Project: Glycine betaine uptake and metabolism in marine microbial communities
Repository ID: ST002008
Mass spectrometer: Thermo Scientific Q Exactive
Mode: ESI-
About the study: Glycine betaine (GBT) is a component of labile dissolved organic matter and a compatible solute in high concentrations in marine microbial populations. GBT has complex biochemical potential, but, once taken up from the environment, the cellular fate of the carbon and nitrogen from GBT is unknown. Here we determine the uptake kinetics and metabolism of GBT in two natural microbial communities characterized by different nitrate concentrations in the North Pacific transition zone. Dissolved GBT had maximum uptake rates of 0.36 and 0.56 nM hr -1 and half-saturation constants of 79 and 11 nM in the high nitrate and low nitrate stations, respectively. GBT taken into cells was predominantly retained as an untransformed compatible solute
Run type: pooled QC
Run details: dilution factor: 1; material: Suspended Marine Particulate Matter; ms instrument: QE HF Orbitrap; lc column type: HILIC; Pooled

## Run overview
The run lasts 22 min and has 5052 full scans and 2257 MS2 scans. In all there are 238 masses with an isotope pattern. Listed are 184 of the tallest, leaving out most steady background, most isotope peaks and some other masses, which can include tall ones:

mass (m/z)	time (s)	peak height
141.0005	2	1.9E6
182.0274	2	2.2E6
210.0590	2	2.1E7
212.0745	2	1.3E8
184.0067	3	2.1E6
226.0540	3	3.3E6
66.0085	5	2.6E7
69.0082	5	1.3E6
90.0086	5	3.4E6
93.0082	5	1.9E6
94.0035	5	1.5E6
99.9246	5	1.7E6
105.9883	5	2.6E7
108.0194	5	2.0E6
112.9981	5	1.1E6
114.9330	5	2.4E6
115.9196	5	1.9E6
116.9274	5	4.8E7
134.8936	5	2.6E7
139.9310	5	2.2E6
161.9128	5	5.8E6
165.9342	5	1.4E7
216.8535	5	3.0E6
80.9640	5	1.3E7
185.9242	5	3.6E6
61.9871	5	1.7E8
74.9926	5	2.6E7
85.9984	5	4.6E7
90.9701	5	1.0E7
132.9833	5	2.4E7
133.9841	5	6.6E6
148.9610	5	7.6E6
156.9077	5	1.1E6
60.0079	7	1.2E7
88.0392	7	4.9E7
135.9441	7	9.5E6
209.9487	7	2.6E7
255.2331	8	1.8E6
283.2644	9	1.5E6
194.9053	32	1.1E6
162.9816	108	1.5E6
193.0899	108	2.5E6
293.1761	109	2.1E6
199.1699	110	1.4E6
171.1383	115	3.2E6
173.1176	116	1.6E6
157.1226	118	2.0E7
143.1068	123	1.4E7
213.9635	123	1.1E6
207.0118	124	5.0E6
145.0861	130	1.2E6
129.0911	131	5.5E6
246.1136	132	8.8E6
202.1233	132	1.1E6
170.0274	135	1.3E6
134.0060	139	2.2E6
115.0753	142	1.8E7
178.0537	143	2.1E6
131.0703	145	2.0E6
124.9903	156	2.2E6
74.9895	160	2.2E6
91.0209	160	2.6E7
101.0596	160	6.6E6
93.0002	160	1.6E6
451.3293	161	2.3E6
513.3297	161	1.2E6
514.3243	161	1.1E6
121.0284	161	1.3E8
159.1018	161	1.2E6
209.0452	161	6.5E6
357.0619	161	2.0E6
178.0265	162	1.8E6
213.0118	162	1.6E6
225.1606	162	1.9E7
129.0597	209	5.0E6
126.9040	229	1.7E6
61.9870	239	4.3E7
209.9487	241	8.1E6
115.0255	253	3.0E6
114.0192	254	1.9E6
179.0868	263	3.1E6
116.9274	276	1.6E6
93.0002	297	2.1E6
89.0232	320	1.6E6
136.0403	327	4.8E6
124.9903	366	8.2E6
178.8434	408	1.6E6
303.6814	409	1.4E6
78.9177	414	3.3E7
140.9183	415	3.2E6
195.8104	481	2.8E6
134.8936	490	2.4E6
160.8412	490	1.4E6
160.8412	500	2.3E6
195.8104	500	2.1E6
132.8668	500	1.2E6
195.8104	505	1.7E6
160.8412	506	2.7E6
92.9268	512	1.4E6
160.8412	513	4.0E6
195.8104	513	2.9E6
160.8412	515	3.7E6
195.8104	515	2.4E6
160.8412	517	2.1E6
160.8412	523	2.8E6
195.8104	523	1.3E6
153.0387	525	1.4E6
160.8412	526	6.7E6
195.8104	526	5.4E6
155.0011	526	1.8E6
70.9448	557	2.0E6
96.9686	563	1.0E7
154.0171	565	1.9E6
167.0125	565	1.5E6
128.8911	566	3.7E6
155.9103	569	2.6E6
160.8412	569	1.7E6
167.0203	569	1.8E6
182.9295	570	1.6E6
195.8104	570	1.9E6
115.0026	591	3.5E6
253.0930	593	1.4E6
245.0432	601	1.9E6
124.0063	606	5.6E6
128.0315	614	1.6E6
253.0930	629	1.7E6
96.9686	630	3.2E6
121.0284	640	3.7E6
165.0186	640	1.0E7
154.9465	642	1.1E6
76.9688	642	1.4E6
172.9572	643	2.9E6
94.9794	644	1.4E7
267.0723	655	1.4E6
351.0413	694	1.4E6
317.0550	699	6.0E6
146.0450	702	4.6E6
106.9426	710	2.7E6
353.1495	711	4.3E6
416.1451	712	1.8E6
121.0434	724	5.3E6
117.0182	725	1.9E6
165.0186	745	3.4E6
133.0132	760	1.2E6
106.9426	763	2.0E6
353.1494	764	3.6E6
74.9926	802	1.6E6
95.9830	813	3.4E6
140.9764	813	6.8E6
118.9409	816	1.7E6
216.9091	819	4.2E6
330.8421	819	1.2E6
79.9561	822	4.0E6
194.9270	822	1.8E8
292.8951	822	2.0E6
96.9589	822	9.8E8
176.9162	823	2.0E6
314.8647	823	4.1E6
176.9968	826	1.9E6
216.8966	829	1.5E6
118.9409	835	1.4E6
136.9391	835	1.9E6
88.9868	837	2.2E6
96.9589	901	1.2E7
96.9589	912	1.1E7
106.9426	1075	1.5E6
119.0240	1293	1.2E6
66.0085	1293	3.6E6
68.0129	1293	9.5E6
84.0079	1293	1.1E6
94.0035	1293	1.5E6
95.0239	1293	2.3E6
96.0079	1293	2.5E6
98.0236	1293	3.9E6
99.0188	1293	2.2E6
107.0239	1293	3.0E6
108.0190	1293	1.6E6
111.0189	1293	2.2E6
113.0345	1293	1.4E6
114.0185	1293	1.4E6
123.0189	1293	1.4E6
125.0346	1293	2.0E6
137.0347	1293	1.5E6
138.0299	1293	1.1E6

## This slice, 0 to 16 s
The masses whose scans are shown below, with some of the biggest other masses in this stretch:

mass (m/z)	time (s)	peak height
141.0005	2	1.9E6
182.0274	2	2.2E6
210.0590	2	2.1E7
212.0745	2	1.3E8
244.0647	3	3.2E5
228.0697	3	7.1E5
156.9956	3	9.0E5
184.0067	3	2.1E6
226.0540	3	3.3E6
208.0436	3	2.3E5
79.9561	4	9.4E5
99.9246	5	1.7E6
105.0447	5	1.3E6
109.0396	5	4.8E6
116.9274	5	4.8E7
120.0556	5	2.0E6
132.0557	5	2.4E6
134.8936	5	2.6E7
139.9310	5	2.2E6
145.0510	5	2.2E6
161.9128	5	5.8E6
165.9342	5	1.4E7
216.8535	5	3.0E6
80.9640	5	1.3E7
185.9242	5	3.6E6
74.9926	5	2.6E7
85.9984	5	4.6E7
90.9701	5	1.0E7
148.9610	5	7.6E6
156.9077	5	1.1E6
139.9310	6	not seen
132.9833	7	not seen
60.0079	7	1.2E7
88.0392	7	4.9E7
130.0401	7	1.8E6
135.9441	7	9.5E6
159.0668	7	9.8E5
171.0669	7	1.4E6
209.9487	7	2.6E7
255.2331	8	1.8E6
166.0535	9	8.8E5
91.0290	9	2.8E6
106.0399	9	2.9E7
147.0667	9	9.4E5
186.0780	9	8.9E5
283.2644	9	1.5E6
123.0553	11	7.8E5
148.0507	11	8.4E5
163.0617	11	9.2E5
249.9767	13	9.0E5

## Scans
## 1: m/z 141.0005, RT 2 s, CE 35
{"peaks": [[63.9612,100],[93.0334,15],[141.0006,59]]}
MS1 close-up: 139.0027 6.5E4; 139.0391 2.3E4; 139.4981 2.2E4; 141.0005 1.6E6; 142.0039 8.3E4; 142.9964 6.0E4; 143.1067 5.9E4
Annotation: [M-H]- of C6H6O2S; best candidate, uncertain: Phenylsulfinic acid, O=S(O)c1ccccc1.
Peaks: 141.0006: C6H5O2S- precursor | 93.0334: C6H5O-
Candidates for C6H6O2S [M-H]-, with the chance of each: Phenylsulfinic acid, O=S(O)c1ccccc1, p=0.54 | none of these, p=0.46

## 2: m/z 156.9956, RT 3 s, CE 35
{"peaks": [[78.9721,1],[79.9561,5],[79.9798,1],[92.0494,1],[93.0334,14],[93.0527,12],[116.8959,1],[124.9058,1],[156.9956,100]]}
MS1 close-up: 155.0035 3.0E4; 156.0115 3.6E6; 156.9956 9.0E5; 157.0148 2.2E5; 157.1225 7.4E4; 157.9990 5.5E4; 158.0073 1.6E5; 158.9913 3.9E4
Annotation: [M-H]- of C6H6O3S; best candidate, uncertain: Benzenesulfonic acid, O=S(=O)(O)c1ccccc1. Likely class: Benzene and substituted derivatives.
Peaks: 156.9956: C6H5O3S- precursor | 93.0334: C6H5O-
Candidates for C6H6O3S [M-H]-, with the chance of each: Benzenesulfonic acid, O=S(=O)(O)c1ccccc1, p=0.66 | none of these, p=0.34

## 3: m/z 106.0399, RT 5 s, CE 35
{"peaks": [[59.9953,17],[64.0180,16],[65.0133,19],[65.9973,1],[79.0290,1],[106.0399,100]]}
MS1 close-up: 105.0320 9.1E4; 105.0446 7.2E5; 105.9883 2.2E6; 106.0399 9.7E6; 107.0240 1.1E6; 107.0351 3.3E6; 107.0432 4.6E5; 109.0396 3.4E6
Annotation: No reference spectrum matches. No formula scored well.

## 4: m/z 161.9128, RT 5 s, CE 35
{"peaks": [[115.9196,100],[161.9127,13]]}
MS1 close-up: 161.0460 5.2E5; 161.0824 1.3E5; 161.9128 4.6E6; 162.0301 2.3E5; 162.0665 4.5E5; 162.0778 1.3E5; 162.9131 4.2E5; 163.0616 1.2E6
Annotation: Likely inorganic or metal-containing ion.

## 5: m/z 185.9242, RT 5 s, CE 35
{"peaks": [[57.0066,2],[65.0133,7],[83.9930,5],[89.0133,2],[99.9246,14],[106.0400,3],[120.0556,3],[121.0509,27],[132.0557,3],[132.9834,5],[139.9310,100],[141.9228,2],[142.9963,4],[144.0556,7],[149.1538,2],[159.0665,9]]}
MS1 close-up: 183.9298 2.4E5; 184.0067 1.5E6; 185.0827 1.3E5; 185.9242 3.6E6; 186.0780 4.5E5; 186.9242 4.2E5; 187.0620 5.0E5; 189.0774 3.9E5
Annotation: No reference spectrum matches. No formula scored well. Mass differences fit C3H2O3 to 99.9246.

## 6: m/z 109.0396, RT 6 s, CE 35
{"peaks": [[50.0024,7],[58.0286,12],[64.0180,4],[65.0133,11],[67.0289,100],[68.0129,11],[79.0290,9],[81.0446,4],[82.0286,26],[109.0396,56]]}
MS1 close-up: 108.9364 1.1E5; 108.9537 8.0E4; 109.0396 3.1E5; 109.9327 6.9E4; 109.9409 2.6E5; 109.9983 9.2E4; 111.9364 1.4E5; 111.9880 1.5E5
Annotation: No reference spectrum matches. No formula scored well. Mass differences fit HCN to 82.0286, C2H2O to 67.0289.

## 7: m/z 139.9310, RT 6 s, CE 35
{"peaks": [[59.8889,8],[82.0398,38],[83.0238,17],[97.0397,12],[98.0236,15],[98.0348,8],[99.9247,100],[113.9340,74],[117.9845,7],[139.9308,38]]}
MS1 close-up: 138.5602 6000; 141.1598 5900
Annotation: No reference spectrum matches. No formula scored well.

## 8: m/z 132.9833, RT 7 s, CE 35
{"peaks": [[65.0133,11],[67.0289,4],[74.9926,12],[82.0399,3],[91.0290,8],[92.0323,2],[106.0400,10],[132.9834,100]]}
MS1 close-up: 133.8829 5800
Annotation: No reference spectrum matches. No formula scored well.

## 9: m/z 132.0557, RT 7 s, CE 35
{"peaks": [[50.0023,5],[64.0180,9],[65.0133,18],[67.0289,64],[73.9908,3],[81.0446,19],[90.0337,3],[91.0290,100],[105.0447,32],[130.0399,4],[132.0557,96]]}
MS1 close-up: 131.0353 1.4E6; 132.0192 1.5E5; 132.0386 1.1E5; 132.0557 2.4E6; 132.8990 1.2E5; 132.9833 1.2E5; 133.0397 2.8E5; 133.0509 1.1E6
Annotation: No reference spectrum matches. Formula candidates: C7H6N3- 0.84. If right, neutral C7H7N3, [M-H]-. If C7H6N3-: peaks explained: 105.0447 C6H5N2-, 91.0290 C5H3N2-, 67.0289 C3H3N2-, 65.0133 C3HN2-, 64.0180 C4H2N-, 50.0023 C3N-. Mass differences fit HCN to 105.0447.

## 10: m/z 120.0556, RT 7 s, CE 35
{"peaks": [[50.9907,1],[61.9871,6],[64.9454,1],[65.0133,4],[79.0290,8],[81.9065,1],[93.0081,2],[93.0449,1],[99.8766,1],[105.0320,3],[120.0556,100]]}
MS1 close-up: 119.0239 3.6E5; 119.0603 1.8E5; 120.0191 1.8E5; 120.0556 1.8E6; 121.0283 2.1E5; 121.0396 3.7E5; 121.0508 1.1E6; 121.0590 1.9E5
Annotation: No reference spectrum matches. No formula scored well. Mass differences fit HCN to 93.0449.

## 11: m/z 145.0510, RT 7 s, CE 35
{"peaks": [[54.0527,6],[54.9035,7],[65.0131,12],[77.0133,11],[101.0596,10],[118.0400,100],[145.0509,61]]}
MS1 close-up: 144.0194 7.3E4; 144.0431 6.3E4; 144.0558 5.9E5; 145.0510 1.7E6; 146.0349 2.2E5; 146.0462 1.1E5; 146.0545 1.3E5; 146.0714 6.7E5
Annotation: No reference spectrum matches. Formula candidates: C7H5N4- 0.77. If right, neutral C7H6N4, [M-H]-. If C7H5N4-: fragments: 118.0400 C6H4N3-, 77.0133 C4HN2-, 65.0131 C3HN2-. Mass differences fit HCN to 118.0400.

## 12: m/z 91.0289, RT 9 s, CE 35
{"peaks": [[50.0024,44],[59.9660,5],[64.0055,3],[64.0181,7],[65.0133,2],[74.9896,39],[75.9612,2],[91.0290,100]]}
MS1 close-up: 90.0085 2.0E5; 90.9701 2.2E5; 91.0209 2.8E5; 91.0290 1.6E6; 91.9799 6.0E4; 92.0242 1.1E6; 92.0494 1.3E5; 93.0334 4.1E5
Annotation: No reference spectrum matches. No formula scored well. Mass differences fit HCN to 64.0181.

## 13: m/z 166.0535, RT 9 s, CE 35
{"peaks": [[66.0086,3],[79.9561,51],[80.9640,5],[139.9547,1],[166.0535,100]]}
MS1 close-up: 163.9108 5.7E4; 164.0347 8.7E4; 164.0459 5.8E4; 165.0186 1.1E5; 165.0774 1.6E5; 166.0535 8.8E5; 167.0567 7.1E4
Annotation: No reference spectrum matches. Formula candidates: C5H12NO3S- 0.81. If right, neutral C5H13NO3S, [M-H]-.

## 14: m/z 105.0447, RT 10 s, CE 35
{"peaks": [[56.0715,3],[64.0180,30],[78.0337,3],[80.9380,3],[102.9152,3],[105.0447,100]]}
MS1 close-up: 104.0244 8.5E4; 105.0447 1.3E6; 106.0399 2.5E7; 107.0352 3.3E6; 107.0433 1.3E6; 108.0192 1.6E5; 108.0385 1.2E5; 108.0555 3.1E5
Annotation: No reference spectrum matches. No formula scored well. Mass differences fit HCN to 78.0337.

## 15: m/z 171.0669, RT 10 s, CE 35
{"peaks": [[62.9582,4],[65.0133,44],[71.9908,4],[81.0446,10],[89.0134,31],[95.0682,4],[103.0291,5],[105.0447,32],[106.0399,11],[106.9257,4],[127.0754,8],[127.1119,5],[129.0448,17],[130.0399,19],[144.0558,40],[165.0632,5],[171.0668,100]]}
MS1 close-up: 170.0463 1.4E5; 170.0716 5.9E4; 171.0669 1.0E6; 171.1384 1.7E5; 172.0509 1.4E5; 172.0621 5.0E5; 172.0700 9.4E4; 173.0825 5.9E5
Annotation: Tentative composition C9H7N4-. This spectrum alone may not be enough to confirm it.
Peaks: 171.0668: C9H7N4- precursor | 144.0558: C8H6N3- | 130.0399: C7H4N3- | 129.0448: C8H5N2- | 106.0399: C5H4N3- | 105.0447: C6H5N2- | 65.0133: C3HN2-
Candidates for C9H8N4 [M-H]-, with the chance of each: 2-(2-phenylhydrazinyl)propanedinitrile, N#CC(C#N)NNc1ccccc1, p=0.14 | CC(CC(C#N)C#N)C(C#N)C#N (in silico), p=0.05 | 2-ethylpropane-1,1,3,3-tetracarbonitrile, CCC(C(C#N)C#N)C(C#N)C#N, p=0.04 | none of these, p=0.77

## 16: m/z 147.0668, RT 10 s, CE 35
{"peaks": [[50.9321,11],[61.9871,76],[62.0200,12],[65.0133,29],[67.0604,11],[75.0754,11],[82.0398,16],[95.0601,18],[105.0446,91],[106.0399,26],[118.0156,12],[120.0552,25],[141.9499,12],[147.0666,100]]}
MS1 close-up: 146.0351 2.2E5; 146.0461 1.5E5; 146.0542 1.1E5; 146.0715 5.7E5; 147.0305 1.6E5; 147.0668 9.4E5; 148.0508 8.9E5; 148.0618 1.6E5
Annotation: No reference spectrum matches. No formula scored well. Mass differences fit HCN to 120.0552.

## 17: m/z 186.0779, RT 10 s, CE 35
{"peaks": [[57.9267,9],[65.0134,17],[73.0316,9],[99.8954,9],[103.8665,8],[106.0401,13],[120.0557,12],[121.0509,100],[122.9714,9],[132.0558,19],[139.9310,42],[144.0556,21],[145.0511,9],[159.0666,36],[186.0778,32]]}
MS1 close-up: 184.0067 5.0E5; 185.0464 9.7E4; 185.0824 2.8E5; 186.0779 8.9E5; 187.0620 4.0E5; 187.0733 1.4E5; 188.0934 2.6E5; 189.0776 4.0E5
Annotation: Tentative composition C9H8N5-. This spectrum alone may not be enough to confirm it.
Peaks: 186.0778: C9H8N5- precursor | 159.0666: C8H7N4- | 145.0511: C7H5N4- | 144.0556: C8H6N3- | 132.0558: C7H6N3- | 121.0509: C5H5N4- | 120.0557: C6H6N3- | 106.0401: C5H4N3- | 65.0134: C3HN2-

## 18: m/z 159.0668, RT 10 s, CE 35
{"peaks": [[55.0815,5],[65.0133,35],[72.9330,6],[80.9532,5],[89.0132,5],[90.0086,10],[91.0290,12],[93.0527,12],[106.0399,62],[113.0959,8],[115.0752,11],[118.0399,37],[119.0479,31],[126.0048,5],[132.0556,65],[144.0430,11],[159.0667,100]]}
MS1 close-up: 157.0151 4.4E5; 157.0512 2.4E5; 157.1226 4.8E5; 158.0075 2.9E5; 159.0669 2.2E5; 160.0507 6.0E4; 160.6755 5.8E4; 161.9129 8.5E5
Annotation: Tentative composition C8H7N4-. This spectrum alone may not be enough to confirm it.
Peaks: 159.0667: C8H7N4- precursor | 144.0430: C7H4N4-• | 132.0556: C7H6N3- | 119.0479: C6H5N3-• | 118.0399: C6H4N3- | 106.0399: C5H4N3- | 91.0290: C5H3N2- | 90.0086: C4N3- | 65.0133: C3HN2-

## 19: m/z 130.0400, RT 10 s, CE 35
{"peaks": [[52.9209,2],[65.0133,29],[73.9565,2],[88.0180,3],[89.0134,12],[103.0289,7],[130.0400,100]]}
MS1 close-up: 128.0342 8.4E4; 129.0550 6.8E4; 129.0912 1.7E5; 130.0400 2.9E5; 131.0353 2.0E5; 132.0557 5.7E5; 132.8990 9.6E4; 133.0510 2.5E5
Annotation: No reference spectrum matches. Formula candidates: C7H4N3- 0.70. If right, neutral C7H5N3, [M-H]-. Mass differences fit HCN to 103.0289.

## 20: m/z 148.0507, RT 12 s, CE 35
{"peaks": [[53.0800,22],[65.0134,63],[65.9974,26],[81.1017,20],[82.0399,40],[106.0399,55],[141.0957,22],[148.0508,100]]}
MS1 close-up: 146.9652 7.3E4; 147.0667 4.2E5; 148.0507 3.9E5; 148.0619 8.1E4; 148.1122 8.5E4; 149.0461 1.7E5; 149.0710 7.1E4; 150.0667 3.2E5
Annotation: Ion C7H6N3O-, likely [M-H]- of C7H7N3O; structure open.
Peaks: 148.0508: C7H6N3O- precursor | 106.0399: C5H4N3- | 82.0399: C3H4N3- | 65.9974: C3NO- | 65.0134: C3HN2-

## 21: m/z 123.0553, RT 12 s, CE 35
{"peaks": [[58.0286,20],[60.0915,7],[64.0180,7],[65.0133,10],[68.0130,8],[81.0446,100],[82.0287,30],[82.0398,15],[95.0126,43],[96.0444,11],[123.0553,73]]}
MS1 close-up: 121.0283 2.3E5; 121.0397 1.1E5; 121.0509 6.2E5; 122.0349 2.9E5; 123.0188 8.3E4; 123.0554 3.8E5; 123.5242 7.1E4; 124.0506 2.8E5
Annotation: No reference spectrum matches. No formula scored well. Mass differences fit HCN to 96.0444, C2H2O to 81.0446.

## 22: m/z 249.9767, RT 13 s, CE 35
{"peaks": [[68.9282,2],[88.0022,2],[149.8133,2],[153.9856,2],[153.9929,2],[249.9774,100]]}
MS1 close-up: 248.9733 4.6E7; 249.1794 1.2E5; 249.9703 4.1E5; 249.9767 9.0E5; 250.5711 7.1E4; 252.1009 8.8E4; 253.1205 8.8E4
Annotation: Likely inorganic or metal-containing ion.

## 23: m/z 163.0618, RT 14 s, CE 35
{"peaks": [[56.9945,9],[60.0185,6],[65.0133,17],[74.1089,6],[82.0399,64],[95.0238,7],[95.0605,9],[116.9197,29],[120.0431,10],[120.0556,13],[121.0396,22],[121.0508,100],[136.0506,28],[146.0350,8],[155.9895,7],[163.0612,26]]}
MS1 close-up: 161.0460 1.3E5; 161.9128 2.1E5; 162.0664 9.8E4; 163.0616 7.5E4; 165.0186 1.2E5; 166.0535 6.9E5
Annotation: Tentative composition C7H7N4O-. This spectrum alone may not be enough to confirm it.
Peaks: 163.0612: C7H7N4O- precursor | 146.0350: C7H4N3O- | 136.0506: C6H6N3O- | 121.0508: C5H5N4- | 121.0396: C6H5N2O- | 120.0556: C6H6N3- | 95.0605: C5H7N2- | 95.0238: C4H3N2O- | 82.0399: C3H4N3- | 65.0133: C3HN2-
Candidates for C7H8N4O [M-H]-, with the chance of each: 2,5-dimethyl-1H-[1,2,4]triazolo[1,5-a]pyrimidin-7-one, Cc1cc(=O)n2[nH]c(C)nc2n1, p=0.07 | N-(4-cyano-1-methylpyrazol-5-yl)acetamide, CC(=O)Nc1c(C#N)cnn1C, p=0.03 | none of these, p=0.90

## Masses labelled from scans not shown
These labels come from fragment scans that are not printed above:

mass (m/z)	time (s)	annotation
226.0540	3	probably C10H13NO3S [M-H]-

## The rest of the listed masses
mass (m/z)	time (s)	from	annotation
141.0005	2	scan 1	tentatively Phenylsulfinic acid, C6H6O2S [M-H]-
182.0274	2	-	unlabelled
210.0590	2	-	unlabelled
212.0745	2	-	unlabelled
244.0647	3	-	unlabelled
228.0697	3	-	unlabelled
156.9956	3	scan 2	tentatively Benzenesulfonic acid, C6H6O3S [M-H]-, usually a lab contaminant
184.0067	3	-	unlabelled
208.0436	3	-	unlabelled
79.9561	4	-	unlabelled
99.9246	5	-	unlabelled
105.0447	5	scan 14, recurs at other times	unlabelled (perhaps background, or a peak's tail)
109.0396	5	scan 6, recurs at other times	unlabelled (perhaps background, or a peak's tail)
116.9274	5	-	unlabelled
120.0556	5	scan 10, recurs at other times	unlabelled (perhaps background, or a peak's tail)
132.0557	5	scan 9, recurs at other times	unlabelled (perhaps background, or a peak's tail)
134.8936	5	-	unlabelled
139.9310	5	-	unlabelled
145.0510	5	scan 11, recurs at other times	unlabelled (perhaps background, or a peak's tail)
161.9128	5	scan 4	probably an inorganic or metal-containing ion
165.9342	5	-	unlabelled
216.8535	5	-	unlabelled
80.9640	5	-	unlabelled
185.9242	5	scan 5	unlabelled
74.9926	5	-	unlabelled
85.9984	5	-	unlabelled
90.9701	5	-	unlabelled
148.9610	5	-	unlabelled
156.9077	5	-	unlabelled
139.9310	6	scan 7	unlabelled
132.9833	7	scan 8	unlabelled
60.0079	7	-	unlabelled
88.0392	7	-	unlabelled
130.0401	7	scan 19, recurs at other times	unlabelled (perhaps background, or a peak's tail)
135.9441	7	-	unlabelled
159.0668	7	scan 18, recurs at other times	tentatively C8H7N4- (perhaps background, or a peak's tail)
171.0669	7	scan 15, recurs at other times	tentatively C9H7N4- (perhaps background, or a peak's tail)
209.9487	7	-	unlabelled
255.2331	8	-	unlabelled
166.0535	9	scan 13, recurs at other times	unlabelled (perhaps background, or a peak's tail)
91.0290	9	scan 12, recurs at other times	unlabelled (perhaps background, or a peak's tail)
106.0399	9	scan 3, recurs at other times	unlabelled (perhaps background, or a peak's tail)
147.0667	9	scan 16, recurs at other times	unlabelled (perhaps background, or a peak's tail)
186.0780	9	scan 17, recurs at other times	tentatively C9H8N5- (perhaps background, or a peak's tail)
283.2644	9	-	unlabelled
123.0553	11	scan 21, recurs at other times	unlabelled (perhaps background, or a peak's tail)
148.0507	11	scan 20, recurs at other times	probably C7H7N3O [M-H]- (perhaps background, or a peak's tail)
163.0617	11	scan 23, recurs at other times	tentatively C7H7N4O- (perhaps background, or a peak's tail)
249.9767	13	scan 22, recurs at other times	probably an inorganic or metal-containing ion (perhaps background, or a peak's tail)